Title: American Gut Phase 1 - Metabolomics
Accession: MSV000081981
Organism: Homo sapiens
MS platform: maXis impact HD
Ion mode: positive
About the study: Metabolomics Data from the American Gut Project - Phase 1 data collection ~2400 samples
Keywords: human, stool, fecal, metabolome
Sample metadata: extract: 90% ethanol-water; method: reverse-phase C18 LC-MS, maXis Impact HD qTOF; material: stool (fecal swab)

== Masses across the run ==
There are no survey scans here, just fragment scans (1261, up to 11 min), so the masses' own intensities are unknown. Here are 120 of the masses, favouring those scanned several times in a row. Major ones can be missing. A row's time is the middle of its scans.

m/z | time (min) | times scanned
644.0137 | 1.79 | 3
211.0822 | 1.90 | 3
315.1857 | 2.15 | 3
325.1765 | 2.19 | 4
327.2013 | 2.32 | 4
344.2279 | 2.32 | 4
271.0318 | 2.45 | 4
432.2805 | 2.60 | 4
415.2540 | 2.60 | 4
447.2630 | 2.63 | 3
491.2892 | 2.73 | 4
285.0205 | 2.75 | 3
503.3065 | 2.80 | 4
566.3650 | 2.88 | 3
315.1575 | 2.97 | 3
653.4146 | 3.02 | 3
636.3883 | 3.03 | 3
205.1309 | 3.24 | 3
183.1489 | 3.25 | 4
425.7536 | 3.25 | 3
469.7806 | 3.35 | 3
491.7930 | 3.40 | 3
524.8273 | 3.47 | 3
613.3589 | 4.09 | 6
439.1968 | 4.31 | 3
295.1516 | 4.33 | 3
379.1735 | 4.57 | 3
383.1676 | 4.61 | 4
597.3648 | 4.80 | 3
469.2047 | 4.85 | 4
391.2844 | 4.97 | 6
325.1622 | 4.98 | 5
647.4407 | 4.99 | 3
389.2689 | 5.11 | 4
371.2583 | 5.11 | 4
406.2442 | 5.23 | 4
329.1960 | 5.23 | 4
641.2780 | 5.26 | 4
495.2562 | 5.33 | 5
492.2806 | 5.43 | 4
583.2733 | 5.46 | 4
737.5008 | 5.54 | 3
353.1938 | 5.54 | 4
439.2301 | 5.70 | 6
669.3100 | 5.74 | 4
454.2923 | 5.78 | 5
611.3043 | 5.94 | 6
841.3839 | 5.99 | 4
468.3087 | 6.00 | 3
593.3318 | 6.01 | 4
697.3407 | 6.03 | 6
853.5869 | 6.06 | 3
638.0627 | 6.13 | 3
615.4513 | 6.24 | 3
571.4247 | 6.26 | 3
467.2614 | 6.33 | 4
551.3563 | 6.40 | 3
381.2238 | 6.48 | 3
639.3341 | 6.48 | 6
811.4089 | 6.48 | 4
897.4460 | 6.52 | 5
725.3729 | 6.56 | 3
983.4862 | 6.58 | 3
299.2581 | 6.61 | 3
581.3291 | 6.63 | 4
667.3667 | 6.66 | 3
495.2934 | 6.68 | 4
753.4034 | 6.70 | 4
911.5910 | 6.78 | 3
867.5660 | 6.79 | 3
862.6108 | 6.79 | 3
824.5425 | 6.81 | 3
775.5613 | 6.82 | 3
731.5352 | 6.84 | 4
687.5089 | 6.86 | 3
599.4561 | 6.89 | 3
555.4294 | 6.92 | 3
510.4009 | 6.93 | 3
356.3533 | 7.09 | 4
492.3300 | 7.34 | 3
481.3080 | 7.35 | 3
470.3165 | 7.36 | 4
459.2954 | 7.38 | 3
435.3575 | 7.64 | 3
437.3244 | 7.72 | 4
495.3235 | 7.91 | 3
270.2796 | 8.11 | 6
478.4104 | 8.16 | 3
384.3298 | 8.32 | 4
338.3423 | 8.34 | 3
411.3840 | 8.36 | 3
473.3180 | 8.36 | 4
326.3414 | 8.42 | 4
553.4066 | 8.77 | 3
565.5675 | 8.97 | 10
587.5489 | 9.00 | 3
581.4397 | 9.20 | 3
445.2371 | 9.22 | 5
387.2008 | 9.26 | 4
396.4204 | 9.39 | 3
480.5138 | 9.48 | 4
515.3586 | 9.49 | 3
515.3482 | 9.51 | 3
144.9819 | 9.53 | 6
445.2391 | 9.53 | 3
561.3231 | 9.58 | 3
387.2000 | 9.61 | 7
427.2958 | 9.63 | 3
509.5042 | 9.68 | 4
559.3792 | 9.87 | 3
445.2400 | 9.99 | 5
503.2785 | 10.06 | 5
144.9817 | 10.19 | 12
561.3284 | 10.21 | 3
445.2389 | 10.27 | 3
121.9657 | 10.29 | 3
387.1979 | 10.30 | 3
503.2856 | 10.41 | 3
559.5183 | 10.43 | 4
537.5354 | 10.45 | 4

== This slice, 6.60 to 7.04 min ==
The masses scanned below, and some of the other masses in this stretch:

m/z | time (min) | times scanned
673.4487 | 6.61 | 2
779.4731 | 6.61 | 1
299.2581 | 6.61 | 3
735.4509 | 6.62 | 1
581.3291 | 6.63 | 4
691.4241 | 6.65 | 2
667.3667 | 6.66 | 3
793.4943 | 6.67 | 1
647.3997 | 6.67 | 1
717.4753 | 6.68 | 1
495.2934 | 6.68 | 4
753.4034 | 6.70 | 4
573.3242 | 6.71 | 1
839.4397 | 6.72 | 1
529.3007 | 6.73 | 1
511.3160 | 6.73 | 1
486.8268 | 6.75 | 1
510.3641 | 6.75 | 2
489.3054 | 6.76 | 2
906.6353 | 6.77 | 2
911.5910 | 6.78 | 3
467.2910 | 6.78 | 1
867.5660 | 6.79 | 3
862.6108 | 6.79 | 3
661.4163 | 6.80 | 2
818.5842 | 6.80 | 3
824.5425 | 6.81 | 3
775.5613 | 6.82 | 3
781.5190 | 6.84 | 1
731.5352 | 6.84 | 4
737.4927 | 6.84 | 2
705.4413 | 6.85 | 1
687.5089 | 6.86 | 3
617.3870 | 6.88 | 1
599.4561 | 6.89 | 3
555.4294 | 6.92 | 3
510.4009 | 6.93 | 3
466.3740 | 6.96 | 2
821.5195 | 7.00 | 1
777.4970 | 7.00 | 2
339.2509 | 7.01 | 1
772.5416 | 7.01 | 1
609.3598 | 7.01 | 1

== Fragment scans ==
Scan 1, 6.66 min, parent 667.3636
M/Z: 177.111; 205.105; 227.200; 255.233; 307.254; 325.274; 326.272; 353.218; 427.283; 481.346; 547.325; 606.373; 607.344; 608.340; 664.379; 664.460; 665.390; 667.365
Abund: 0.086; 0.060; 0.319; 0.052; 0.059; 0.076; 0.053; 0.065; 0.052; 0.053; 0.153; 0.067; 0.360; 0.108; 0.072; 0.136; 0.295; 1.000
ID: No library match. Formula: undetermined. Losses from the precursor: C2H4O2 to 607.344.

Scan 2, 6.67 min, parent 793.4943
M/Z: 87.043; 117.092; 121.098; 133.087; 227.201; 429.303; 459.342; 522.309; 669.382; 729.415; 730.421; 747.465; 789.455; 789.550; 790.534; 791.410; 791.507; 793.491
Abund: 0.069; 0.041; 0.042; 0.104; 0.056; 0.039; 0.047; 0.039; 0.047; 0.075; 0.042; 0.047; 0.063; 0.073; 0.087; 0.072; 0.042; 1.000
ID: Tentative composition C38H74NaO15+. Another ion of the same compound would help confirm this.

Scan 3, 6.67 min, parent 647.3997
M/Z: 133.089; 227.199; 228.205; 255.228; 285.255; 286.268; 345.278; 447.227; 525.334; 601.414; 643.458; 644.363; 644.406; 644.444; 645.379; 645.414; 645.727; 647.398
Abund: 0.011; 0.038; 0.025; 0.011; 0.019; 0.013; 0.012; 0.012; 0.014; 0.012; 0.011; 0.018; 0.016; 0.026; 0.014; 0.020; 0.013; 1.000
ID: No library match. Formula: undetermined.

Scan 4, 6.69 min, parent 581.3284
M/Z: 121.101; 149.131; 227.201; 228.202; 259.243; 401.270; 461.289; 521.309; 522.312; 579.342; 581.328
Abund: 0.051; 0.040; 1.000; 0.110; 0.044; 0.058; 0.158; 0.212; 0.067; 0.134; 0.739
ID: Tentative composition C29H50NaO10+. This scan alone may not settle the call. Estimated probability 0.62.
Assigned peaks: 121.101 = C9H13+ | 149.131 = C11H17+ | 227.201 = C14H27O2+ | 581.328 = C29H50NaO10+ (precursor)

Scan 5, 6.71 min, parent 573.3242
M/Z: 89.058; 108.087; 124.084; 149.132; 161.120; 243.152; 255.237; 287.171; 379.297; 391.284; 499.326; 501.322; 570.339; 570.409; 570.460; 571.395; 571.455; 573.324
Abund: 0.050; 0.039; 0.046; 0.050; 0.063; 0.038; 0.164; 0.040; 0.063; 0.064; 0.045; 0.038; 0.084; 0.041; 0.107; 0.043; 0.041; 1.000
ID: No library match. Formula: undetermined. By mass alone: 149.132 C11H17+.

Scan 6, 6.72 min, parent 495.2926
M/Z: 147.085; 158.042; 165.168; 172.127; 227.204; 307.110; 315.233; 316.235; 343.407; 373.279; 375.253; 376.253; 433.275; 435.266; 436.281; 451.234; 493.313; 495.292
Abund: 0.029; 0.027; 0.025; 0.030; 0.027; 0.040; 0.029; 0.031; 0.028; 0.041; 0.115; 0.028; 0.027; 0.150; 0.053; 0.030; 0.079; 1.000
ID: Tentative composition C25H44NaO8+. This scan alone may not settle the call.

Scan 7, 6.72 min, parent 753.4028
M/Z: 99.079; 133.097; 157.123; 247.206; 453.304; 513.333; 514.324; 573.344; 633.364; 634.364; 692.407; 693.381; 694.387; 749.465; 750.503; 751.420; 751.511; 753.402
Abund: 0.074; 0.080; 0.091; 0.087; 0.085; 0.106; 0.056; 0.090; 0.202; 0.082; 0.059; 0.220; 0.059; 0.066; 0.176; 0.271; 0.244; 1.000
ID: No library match. Formula: undetermined. Losses from the precursor: C2H4O2 to 693.381. By mass alone: 157.123 C9H17O2+, 133.097 C5H13N2O2+.

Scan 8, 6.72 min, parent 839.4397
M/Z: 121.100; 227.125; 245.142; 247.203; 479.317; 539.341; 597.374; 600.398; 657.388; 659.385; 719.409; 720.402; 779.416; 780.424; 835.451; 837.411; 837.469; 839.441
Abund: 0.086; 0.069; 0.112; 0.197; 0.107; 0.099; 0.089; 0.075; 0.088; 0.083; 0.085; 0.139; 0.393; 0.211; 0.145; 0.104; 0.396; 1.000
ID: Tentative composition C41H68NaO16+. Estimated probability 0.72.
Assigned peaks: 227.125 = C10H20NaO4+ | 247.203 = C15H28NaO+ | 539.341 = C26H51O11+ | 597.374 = C34H54NaO7+ | 659.385 = C30H59O15+ | 720.402 = C37H61NaO12+• | 779.416 = C39H64NaO14+ | 839.441 = C41H68NaO16+ (precursor)

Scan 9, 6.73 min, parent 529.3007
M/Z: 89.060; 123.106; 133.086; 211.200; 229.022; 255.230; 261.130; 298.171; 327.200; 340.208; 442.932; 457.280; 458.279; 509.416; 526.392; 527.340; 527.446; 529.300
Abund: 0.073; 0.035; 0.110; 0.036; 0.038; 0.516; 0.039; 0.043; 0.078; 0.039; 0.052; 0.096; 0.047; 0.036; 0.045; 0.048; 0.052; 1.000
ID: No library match. Formula: undetermined. By mass alone: 133.086 C6H13O3+, 89.060 C4H9O2+. Commonly read as 133.086 (polyethylene glycol unit), though other structures fit.

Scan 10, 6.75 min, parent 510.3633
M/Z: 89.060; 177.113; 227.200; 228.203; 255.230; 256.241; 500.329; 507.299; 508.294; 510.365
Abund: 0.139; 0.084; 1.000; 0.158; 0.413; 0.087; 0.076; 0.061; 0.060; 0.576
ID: Tentative composition C25H52NO9+. Estimated probability 0.66.
Structure candidates for C25H48O9 [M+NH4]+, most likely first: CCCCCCCCCCCC(=O)OCCOCCOCCOCCOCCOCC(=O)OC 0.42 | CCCCCCCCCCCC(=O)OCCOCCOCCOCCOCCOCCC(=O)O 0.12 | none of these 0.46
Assigned peaks: 89.060 = C4H9O2+ | 227.200 = C14H27O2+ | 255.230 = C16H31O2+ | 510.365 = C25H52NO9+ (precursor)

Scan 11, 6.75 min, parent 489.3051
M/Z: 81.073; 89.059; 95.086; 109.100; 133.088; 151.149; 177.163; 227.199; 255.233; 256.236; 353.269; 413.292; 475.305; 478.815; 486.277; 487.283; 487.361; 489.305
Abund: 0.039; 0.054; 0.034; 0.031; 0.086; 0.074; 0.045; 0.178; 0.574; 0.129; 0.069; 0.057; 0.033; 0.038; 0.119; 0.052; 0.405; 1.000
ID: Tentative composition C25H45O9+. The call may need more than this one scan. Estimated probability 0.75.
Assigned peaks: 89.059 = C4H9O2+ | 95.086 = C7H11+ | 109.100 = C8H13+ | 177.163 = C13H21+ | 227.199 = C14H27O2+ | 255.233 = C16H31O2+ | 353.269 = C21H37O4+ | 489.305 = C25H45O9+ (precursor)

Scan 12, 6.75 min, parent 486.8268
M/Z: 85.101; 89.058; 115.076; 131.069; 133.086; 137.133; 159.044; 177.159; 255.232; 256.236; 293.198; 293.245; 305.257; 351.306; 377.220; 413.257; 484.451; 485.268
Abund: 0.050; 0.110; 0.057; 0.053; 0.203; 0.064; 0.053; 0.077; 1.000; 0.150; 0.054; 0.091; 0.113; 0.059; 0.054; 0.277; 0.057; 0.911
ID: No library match. Formula: undetermined. By mass alone: 137.133 C10H17+, 115.076 C6H11O2+, 85.101 C6H13+.

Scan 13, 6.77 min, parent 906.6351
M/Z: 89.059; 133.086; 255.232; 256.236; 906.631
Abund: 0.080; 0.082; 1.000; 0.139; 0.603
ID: [M+NH4]+ of C44H88O17; probably CCCCCCCCCCCCCC(=O)OCCOCCOCCOCCOCCOCCOCCOCCOCCOCCOCCOCCOCCOCCOCCO or a near isomer. Estimated probability 0.75. Likely class: Fatty Acyls.
Assigned peaks: 89.059 = C4H9O2+ | 133.086 = C6H13O3+ | 255.232 = C16H31O2+ | 906.631 = C44H92NO17+ (precursor)

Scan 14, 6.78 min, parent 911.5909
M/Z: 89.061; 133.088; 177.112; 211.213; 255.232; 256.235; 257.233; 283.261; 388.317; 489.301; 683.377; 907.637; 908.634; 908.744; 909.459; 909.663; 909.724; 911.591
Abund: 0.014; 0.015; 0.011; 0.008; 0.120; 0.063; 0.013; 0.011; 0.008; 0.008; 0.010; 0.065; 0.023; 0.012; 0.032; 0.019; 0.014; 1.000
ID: Appears at about the same time as scan 13, and the two masses fit one molecule, C44H88O17, as [M+NH4]+ there and [M+Na]+ here. [M+Na]+ of C44H88O17; probably CCCCCCCCCCCCCC(=O)OCCOCCOCCOCCOCCOCCOCCOCCOCCOCCOCCOCCOCCOCCOCCO or a near isomer.

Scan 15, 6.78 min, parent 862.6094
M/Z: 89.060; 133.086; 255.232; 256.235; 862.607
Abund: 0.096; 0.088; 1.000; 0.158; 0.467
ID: [M+NH4]+ of C42H84O16; probably CCCCCCCCCCCCCC(=O)OCCOCCOCCOCCOCCOCCOCCOCCOCCOCCOCCOCCOCCOCCO or a near isomer. Estimated probability 0.78. Likely class: Fatty Acyls.
Assigned peaks: 89.060 = C4H9O2+ | 133.086 = C6H13O3+ | 255.232 = C16H31O2+ | 862.607 = C42H88NO16+ (precursor)

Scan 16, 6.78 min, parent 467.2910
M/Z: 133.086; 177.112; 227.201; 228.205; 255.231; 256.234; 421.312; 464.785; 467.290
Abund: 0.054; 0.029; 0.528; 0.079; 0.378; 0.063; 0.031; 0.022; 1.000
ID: Tentative composition C28H39N2O4+. This scan alone may not settle the call. Estimated probability 0.84.
Assigned peaks: 227.201 = C14H27O2+ | 255.231 = C16H31O2+ | 467.290 = C28H39N2O4+ (precursor)

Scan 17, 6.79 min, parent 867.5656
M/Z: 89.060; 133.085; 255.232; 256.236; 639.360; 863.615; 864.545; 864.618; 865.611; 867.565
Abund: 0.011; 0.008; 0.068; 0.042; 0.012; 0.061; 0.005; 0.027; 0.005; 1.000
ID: Appears at about the same time as scan 15, and the two masses fit one molecule, C42H84O16, as [M+NH4]+ there and [M+Na]+ here. That would make the ion C42H84NaO16+.

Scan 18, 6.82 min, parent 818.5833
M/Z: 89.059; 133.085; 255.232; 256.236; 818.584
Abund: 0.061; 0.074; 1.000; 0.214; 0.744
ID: [M+NH4]+ of C40H80O15; probably CCCCCCCCCCCCCC(=O)OCCOCCOCCOCCOCCOCCOCCOCCOCCOCCOCCOCCOCCO or a near isomer. Estimated probability 0.78. Likely class: Fatty Acyls.
Assigned peaks: 89.059 = C4H9O2+ | 133.085 = C6H13O3+ | 255.232 = C16H31O2+ | 818.584 = C40H84NO15+ (precursor)

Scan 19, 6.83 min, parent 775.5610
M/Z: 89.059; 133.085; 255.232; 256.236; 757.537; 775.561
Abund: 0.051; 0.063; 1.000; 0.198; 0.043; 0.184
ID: Tentative composition C39H81O14+. What was isolated is the M+2 isotope of that ion. Estimated probability 0.68.

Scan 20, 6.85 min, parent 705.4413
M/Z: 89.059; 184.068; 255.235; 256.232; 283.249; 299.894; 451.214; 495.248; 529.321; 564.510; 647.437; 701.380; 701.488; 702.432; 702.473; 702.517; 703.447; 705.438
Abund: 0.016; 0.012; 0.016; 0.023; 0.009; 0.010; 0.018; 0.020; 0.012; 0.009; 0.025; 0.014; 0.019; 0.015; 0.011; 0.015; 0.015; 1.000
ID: Ion formula C34H66NaO13+; adduct and structure open. This scan alone may not settle the call.

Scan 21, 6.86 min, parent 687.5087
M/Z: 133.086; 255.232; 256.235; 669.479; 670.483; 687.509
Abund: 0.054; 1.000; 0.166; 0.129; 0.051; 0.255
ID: Likely formula C35H72O12 ([M+H]+, ion C35H73O12+). Estimated probability 0.71. Likely class: Organooxygen compounds. What was isolated is the M+2 isotope of that ion.

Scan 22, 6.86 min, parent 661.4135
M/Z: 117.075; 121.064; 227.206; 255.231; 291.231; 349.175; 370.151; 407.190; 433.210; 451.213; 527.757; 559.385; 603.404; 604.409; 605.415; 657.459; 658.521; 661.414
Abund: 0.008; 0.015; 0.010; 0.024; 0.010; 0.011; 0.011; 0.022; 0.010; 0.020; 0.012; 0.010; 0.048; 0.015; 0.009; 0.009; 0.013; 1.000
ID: Ion formula C32H62NaO12+; adduct and structure open. This scan alone may not settle the call.

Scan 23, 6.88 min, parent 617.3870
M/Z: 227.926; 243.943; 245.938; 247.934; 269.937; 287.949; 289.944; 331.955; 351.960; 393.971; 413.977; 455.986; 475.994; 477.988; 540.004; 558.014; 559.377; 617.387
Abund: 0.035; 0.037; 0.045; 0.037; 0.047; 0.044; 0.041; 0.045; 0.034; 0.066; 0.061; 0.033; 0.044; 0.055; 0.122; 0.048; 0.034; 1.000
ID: Tentative composition C30H58NaO11+. This scan alone may not settle the call.

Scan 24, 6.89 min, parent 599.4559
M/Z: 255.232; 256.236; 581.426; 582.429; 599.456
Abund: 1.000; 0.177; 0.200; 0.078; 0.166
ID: Tentative composition C31H65O10+. What was isolated is the M+2 isotope of that ion. Estimated probability 0.66.

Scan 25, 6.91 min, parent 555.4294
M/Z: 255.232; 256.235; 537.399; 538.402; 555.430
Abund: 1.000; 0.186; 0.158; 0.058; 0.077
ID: Tentative composition C29H61O9+. What was isolated is the M+2 isotope of that ion. Estimated probability 0.63.

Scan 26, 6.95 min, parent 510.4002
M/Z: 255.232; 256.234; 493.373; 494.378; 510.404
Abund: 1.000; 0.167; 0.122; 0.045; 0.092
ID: Tentatively CCCCCCCCCCCCCC(=O)OCCOCCOCCOCCOCCOCCO or a related isomer (C26H52O8, [M+NH4]+). Estimated probability 0.60. Likely class: Fatty Acyls.
Assigned peaks: 255.232 = C16H31O2+ | 493.373 = C26H53O8+ | 510.404 = C26H56NO8+ (precursor)

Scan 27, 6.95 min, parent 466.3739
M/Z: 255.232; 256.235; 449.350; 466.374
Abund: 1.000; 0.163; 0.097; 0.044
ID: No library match. Candidate ion formulas, none certain: C24H52NO7+, score 0.57. If right, neutral C24H48O7, [M+NH4]+.

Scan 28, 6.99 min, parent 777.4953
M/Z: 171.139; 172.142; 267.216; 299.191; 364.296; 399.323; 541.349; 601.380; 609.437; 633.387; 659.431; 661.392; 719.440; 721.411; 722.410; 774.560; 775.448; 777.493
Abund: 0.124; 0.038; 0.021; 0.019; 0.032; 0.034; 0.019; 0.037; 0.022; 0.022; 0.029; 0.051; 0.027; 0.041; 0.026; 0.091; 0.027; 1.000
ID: Tentative composition C38H74NaO14+. This scan alone may not settle the call.

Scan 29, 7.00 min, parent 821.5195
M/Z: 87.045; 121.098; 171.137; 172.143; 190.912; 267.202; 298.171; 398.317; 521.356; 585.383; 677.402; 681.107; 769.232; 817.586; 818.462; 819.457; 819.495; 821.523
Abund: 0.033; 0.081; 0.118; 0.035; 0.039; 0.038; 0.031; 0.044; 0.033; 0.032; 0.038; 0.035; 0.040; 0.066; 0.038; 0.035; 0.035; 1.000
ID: Tentative composition C40H78NaO15+. This scan alone may not settle the call.

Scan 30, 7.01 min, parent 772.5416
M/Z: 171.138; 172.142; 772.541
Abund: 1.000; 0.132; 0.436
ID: Tentatively CCCCCCCC(=O)OCCOCCOCCOCCOCCOCCOCCOCCOCCOCCOCCOC(=O)CCCCCCC (C38H74O14, [M+NH4]+). This scan alone may not settle the call. Estimated probability 0.61.
Structure candidates for C38H74O14 [M+NH4]+, most likely first: CCCCCCCC(=O)OCCOCCOCCOCCOCCOCCOCCOCCOCCOCCOCCOC(=O)CCCCCCC 0.61 | CCCCCCCC(=O)OCCOCCOCCOCCOCCOCCOCCOCCOCCOCCOCCOC(=O)C(CC)CCCC 0.05 | CCCCC(CC)C(=O)OCCOCCOCCOCCOCCOCCOCCOCCOCCOCCOCCOC(=O)C(CC)CCCC 0.03 | none of these 0.31
Assigned peaks: 171.138 = C10H19O2+ | 772.541 = C38H78NO14+ (precursor)

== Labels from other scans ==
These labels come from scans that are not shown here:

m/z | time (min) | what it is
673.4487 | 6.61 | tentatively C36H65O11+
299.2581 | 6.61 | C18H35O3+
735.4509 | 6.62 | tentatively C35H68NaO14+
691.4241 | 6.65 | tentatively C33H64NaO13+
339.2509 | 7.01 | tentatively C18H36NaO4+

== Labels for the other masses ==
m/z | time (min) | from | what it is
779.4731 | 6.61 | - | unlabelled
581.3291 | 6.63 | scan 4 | tentatively C29H50NaO10+
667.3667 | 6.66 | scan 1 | unlabelled
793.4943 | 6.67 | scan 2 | tentatively C38H74NaO15+
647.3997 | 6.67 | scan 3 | unlabelled
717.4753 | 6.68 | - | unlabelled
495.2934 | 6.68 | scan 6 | tentatively C25H44NaO8+
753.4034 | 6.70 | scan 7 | unlabelled
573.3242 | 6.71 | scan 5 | unlabelled
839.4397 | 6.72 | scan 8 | tentatively C41H68NaO16+
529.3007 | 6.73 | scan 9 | unlabelled
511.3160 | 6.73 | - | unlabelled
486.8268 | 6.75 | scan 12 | unlabelled
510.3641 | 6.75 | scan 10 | tentatively C25H52NO9+
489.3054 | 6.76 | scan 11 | tentatively C25H45O9+
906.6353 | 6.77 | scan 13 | likely CCCCCCCCCCCCCC(=O)OCCOCCOCCOCCOCCOCCOCCOCCOCCOCCOCCOCCOCCOCCOCCO or an isomer, C44H88O17 [M+NH4]+, usually a lab contaminant
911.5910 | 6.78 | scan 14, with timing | probably [M+Na]+ of the molecule that gives 906.6353 (C44H88O17), usually a lab contaminant
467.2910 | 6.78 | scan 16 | tentatively C28H39N2O4+
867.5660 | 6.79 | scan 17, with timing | probably [M+Na]+ of the molecule that gives 862.6108 (C42H84O16), usually a lab contaminant
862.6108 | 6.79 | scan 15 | likely CCCCCCCCCCCCCC(=O)OCCOCCOCCOCCOCCOCCOCCOCCOCCOCCOCCOCCOCCOCCO or an isomer, C42H84O16 [M+NH4]+, usually a lab contaminant
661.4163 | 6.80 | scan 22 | probably C32H62NaO12+
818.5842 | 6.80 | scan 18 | likely CCCCCCCCCCCCCC(=O)OCCOCCOCCOCCOCCOCCOCCOCCOCCOCCOCCOCCOCCO or an isomer, C40H80O15 [M+NH4]+, usually a lab contaminant
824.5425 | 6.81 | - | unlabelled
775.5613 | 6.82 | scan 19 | perhaps an isotope peak of C39H81O14+
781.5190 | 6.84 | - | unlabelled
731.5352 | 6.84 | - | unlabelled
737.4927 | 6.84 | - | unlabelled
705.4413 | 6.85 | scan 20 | probably C34H66NaO13+
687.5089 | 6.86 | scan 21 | perhaps an isotope peak of C35H73O12+
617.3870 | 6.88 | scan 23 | tentatively C30H58NaO11+
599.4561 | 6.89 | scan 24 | perhaps an isotope peak of C31H65O10+
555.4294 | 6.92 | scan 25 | perhaps an isotope peak of C29H61O9+
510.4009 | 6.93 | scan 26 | tentatively CCCCCCCCCCCCCC(=O)OCCOCCOCCOCCOCCOCCO or an isomer, C26H52O8 [M+NH4]+, usually a lab contaminant
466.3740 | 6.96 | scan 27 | unlabelled
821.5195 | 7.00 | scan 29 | tentatively C40H78NaO15+
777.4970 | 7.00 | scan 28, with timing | probably [M+Na]+ of the molecule that gives 772.5416 (C38H74O14), usually a lab contaminant
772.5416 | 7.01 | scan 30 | tentatively CCCCCCCC(=O)OCCOCCOCCOCCOCCOCCOCCOCCOCCOCCOCCOC(=O)CCCCCCC, C38H74O14 [M+NH4]+, usually a lab contaminant
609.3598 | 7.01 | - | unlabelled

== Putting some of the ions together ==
- At 6.77 min, 2 masses probably come from one molecule, likely CCCCCCCCCCCCCC(=O)OCCOCCOCCOCCOCCOCCOCCOCCOCCOCCOCCOCCOCCOCCOCCO or an isomer (C44H88O17), usually a lab contaminant: 906.6353 [M+NH4]+ and 911.5910 [M+Na]+.
- At 6.79 min, 2 masses probably come from one molecule, likely CCCCCCCCCCCCCC(=O)OCCOCCOCCOCCOCCOCCOCCOCCOCCOCCOCCOCCOCCOCCO or an isomer (C42H84O16), usually a lab contaminant: 862.6108 [M+NH4]+ and 867.5660 [M+Na]+.
- At 7.01 min, 2 masses probably come from one molecule, tentatively CCCCCCCC(=O)OCCOCCOCCOCCOCCOCCOCCOCCOCCOCCOCCOC(=O)CCCCCCC (C38H74O14), usually a lab contaminant: 772.5416 [M+NH4]+ and 777.4970 [M+Na]+.